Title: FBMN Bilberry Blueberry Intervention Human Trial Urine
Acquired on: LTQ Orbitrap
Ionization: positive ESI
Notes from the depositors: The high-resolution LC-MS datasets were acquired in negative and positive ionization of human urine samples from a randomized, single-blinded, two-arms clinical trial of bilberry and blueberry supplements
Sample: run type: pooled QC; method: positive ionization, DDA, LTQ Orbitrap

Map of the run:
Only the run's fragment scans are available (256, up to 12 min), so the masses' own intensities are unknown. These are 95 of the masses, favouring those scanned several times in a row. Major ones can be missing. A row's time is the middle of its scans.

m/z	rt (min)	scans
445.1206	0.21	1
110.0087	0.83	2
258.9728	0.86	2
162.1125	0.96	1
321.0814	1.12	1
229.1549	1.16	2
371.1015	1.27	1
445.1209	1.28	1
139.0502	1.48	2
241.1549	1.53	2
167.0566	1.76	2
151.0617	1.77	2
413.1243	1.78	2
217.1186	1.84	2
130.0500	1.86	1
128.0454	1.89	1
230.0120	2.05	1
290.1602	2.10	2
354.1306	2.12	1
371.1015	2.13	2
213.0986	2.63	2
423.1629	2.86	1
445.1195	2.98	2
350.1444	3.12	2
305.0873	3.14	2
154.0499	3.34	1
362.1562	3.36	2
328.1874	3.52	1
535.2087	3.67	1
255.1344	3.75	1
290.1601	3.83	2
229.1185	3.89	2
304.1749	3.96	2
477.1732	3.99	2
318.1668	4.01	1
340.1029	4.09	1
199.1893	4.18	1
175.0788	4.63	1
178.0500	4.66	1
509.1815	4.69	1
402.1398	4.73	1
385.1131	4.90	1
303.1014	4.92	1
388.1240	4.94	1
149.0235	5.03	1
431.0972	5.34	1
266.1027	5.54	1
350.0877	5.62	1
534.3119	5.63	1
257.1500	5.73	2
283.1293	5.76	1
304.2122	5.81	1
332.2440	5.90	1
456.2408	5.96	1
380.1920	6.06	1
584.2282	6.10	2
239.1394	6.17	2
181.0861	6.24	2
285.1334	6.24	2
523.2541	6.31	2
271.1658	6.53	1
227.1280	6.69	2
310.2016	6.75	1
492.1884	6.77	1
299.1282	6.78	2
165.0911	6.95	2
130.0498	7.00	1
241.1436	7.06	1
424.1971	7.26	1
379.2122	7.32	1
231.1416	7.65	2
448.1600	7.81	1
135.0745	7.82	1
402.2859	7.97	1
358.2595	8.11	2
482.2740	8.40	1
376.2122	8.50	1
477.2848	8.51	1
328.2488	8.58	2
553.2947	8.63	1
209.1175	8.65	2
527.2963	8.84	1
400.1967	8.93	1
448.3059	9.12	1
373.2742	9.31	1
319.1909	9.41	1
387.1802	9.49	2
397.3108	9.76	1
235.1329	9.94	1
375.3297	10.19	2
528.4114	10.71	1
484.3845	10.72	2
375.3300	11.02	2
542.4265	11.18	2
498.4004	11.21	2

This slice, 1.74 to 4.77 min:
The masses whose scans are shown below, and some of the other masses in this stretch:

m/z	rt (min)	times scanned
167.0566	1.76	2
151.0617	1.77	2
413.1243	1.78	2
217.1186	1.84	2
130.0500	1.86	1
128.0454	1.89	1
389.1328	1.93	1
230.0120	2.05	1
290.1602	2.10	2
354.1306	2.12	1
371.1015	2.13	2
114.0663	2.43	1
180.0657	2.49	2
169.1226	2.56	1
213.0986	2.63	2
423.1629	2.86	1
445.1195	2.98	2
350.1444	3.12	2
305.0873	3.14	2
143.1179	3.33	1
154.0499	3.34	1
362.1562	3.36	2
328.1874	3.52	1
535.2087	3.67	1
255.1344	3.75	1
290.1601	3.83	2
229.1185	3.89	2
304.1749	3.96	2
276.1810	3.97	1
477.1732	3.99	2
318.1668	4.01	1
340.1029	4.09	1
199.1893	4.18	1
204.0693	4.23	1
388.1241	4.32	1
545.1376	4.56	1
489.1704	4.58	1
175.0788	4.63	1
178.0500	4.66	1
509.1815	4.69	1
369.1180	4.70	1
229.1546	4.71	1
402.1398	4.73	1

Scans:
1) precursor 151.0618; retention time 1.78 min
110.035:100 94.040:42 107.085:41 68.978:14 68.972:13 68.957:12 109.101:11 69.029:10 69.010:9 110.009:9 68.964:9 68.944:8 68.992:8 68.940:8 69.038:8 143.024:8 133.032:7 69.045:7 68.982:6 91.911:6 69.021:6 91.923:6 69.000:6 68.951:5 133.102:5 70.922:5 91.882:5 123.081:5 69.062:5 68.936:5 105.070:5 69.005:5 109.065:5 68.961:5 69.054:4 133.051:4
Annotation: Best ion formula, uncertain: C6H7N4O+.
Peak formulas, by exact mass: 69.045: C3H5N2+ loss of C3H2N2O; 94.040: C4H4N3+ loss of C2H3NO; 110.035: C4H4N3O+ loss of C2H3N; 133.051: C6H5N4+ loss of H2O

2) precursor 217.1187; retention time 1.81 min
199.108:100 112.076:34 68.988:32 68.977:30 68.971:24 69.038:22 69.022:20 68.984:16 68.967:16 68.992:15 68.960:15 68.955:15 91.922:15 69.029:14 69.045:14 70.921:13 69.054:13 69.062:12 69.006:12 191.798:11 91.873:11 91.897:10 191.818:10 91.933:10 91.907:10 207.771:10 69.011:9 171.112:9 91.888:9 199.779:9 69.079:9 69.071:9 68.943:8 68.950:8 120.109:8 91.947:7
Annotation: Best ion formula, uncertain: C9H17N2O4+. A better scan would help confirm this. Some main peaks are unassigned, so the spectrum may be mixed.

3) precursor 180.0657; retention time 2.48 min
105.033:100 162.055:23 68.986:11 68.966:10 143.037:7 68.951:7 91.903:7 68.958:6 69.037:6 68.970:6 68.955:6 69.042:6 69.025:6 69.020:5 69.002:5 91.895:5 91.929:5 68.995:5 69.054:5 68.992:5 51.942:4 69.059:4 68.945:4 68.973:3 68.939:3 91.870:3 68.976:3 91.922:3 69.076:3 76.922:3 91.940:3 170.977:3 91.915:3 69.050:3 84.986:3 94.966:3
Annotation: [M+H]+ of C9H9NO3; a weak lead is Hippuric acid, O=C(O)CNC(=O)c1ccccc1 or something close to it.
Peak formulas, by exact mass: 105.033: C7H5O+ loss of C2H5NO2; 162.055: C9H8NO2+ loss of H2O

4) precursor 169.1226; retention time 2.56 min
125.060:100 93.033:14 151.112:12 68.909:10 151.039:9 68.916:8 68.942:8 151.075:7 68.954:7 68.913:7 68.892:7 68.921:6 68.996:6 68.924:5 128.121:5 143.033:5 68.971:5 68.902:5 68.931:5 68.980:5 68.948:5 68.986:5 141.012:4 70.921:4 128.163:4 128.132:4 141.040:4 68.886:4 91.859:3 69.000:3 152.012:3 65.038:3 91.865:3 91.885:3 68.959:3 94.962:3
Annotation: Best ion formula, uncertain: C10H17O2+.
Peak formulas, by exact mass: 68.996: C3HO2+; 125.060: C7H9O2+ loss of C3H8; 151.112: C10H15O+ loss of H2O

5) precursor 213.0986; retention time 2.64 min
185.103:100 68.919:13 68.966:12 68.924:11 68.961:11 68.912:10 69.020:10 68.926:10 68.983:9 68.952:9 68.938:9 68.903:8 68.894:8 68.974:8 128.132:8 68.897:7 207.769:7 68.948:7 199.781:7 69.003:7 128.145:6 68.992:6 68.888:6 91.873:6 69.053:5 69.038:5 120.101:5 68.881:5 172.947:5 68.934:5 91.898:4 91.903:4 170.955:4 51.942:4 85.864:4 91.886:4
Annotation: Precursor loses CO to 185.103. No confident formula. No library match.

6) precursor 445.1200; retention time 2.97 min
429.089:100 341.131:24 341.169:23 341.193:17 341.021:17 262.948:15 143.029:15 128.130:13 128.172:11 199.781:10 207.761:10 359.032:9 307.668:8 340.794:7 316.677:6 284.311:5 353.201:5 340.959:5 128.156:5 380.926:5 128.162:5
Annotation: Likely siloxane background ion. A better scan would help confirm this.

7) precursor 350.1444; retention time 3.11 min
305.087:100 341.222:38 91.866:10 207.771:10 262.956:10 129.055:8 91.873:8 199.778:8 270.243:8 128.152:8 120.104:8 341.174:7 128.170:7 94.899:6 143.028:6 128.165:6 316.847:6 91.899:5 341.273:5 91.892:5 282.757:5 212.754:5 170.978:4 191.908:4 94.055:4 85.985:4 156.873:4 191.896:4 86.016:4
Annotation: Precursor loses C2H7N to 305.087. No confident formula. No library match.

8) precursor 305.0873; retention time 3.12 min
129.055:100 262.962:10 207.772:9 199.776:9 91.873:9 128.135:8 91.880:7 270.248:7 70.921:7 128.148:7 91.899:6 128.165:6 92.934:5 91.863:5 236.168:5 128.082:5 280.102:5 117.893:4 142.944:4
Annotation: Best ion formula, uncertain: C12H17O9+. Another ion of the same compound would help confirm this.
Peak formulas, by exact mass: 129.055: C6H9O3+

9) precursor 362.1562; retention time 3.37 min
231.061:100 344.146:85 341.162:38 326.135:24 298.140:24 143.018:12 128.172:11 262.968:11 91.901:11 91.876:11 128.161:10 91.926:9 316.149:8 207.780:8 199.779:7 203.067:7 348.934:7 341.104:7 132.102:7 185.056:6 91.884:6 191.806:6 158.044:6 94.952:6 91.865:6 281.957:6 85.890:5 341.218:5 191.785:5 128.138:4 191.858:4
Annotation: Best ion formula, uncertain: C14H24N3O8+. A better scan would help confirm this.

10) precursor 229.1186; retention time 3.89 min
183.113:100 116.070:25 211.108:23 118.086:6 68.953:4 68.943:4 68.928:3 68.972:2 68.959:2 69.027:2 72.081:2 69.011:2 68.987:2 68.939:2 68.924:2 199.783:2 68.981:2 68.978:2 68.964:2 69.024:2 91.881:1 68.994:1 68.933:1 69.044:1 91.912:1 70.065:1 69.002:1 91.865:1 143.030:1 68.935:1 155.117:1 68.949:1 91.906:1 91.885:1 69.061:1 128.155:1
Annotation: C10H17N2O4+; most likely C10H16N2O4 as [M+H]+. No structure assigned. Likely class: Carboxylic acids and derivatives.
Peak formulas, by exact mass: 116.070: C5H10NO2+; 118.086: C5H12NO2+; 183.113: C9H15N2O2+ loss of CH2O2; 211.108: C10H15N2O3+ loss of H2O
Possible structures for C10H16N2O4 [M+H]+ (probability): Pyroglutamylvaline, CC(C)C(NC(=O)C1CCC(=O)N1)C(=O)O: 0.30; 3-(3,6-dioxo-5-propan-2-ylpiperazin-2-yl)propanoic acid, CC(C)C1NC(=O)C(CCC(=O)O)NC1=O: 0.11; other: 0.59

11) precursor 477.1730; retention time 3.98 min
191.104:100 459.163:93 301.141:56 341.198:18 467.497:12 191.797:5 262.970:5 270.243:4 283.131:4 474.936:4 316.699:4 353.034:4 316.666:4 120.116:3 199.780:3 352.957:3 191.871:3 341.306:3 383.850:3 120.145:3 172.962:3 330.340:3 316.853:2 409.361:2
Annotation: Best ion formula, uncertain: C22H30NaO10+. A better scan would help confirm this.
Peak formulas, by exact mass: 191.104: C10H16NaO2+; 301.141: C16H22NaO4+; 459.163: C22H28NaO9+ loss of H2O

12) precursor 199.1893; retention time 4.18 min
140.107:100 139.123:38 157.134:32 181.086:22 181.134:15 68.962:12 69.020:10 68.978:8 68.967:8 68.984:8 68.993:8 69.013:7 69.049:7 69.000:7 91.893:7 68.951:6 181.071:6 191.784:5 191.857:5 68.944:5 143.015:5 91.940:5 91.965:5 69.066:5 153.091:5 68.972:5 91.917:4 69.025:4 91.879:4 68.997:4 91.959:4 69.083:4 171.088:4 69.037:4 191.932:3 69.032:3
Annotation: No confident formula. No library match.

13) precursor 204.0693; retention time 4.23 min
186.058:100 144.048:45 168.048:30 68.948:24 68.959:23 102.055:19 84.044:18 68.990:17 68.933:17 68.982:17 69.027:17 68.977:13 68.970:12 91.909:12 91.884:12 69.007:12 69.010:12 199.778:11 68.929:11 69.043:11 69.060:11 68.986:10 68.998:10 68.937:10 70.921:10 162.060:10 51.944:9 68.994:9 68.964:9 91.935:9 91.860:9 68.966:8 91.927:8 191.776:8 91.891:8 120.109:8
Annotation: Best ion formula, uncertain: C8H14NO3S+. A better scan would help confirm this. Some main peaks are unassigned, so the spectrum may be mixed.

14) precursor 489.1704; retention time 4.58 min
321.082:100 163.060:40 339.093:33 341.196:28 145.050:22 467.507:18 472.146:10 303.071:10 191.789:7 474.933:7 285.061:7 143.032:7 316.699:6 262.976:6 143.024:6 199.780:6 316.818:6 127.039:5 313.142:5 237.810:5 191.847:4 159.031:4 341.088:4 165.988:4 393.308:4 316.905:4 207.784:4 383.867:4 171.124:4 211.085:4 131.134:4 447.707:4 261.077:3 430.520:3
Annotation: No confident formula. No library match.

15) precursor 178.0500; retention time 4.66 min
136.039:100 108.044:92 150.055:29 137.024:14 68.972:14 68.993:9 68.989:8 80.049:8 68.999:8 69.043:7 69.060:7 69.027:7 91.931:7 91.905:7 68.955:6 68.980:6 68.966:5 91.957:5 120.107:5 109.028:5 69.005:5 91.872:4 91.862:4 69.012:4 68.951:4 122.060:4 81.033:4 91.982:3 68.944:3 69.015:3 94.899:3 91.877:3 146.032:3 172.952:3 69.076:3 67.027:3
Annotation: Best ion formula, uncertain: C9H8NO3+. A better scan would help confirm this.
Peak formulas, by exact mass: 80.049: C5H6N+ loss of C4H2O3; 108.044: C6H6NO+ loss of C3H2O2; 109.028: C6H5O2+ loss of C3H3NO; 122.060: C7H8NO+ loss of C2O2; 136.039: C7H6NO2+ loss of C2H2O; 137.024: C7H5O3+ loss of C2H3N; 150.055: C8H8NO2+ loss of CO

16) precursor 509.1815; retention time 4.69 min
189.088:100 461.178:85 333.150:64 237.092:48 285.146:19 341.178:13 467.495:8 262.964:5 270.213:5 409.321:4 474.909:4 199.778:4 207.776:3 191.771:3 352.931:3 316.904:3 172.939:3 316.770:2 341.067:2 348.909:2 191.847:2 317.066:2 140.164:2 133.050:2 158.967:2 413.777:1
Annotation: Precursor loses CH4S to 461.178, C6H8O6 to 333.150. Tentative formulas, best first: C23H34NaO9S+, score 0.09. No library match.

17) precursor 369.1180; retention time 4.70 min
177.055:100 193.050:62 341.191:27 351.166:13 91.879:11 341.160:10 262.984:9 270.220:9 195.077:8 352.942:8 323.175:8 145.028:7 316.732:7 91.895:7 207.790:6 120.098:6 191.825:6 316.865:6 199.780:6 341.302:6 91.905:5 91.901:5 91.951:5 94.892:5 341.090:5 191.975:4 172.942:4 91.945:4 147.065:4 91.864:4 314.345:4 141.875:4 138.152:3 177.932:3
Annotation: [M+H]+ of C17H20O9; a weak lead is 3-O-Feruloylquinic acid, COc1cc(C=CC(=O)OC2CC(O)(C(=O)O)CC(O)C2O)ccc1O or something close to it.
Peak formulas, by exact mass: 145.028: C9H5O2+; 177.055: C10H9O3+; 193.050: C10H9O4+
Possible structures for C17H20O9 [M+H]+ (probability): 3-O-Feruloylquinic acid, COc1cc(C=CC(=O)OC2CC(O)(C(=O)O)CC(O)C2O)ccc1O: 0.32; COc1ccc(C=CC(=O)OC2CC(O)(C(=O)O)CC(O)C2O)cc1O: 0.04; 4-Feruloylquinic acid, COc1cc(C=CC(=O)OC2C(O)CC(O)(C(=O)O)CC2O)ccc1O: 0.03; COc1cc(C=CC(=O)OC2CC(O)(OC=O)CC(O)C2O)ccc1O: 0.03; other: 0.58

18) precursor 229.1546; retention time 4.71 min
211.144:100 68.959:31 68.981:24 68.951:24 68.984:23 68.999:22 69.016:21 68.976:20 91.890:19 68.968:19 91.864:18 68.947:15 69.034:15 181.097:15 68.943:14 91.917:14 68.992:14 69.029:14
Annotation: Best ion formula, uncertain: C11H21N2O3+. Some main peaks are unassigned, so the spectrum may be mixed.

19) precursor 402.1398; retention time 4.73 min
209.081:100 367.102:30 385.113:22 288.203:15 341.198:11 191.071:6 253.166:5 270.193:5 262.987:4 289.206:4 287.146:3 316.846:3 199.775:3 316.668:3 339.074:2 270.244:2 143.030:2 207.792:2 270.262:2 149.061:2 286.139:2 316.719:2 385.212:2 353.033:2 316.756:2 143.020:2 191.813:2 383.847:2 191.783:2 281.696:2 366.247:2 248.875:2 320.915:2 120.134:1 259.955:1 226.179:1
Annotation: C17H24NO10+; most likely C17H20O10 as [M+NH4]+. No structure assigned. A better scan would help confirm this.
Peak formulas, by exact mass: 209.081: C11H13O4+; 367.102: C17H19O9+ loss of H2O + NH3; 385.113: C17H21O10+ loss of NH3

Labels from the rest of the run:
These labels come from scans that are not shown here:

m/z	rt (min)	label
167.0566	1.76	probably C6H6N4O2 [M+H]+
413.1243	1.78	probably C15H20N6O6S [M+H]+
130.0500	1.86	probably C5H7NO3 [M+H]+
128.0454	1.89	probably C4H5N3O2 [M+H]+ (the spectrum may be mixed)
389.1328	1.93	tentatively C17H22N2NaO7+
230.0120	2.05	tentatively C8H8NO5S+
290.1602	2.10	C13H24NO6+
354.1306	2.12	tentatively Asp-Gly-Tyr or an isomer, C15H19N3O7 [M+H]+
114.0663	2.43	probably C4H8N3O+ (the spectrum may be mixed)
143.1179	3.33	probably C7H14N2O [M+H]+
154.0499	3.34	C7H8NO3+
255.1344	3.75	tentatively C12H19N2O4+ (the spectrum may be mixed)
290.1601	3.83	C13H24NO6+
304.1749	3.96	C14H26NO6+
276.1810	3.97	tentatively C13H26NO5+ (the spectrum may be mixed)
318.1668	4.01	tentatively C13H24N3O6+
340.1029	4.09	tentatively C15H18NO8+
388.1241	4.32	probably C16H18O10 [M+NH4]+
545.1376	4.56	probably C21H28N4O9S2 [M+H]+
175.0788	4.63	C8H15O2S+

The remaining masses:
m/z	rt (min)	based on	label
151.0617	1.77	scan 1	tentatively C6H7N4O+
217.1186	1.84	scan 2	tentatively C9H17N2O4+ (the spectrum may be mixed)
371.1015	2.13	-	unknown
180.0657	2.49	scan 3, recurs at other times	tentatively Hippuric acid or an isomer, C9H9NO3 [M+H]+ (perhaps background, or a peak's tail)
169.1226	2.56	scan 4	tentatively C10H17O2+
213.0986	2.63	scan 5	unknown
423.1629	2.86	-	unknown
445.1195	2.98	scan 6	probably a siloxane background ion
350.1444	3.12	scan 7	unknown
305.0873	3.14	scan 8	tentatively C12H17O9+
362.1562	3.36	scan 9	tentatively C14H24N3O8+
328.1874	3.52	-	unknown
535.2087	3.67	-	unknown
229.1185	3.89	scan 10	probably C10H16N2O4 [M+H]+
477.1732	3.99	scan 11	tentatively C22H30NaO10+
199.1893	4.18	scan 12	unknown
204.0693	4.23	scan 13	tentatively C8H14NO3S+ (the spectrum may be mixed)
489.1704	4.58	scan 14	unknown
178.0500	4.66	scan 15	tentatively C9H8NO3+
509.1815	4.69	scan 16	unknown
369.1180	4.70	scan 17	tentatively 3-O-Feruloylquinic acid or an isomer, C17H20O9 [M+H]+
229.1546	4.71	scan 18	tentatively C11H21N2O3+ (the spectrum may be mixed)
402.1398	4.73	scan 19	probably C17H20O10 [M+NH4]+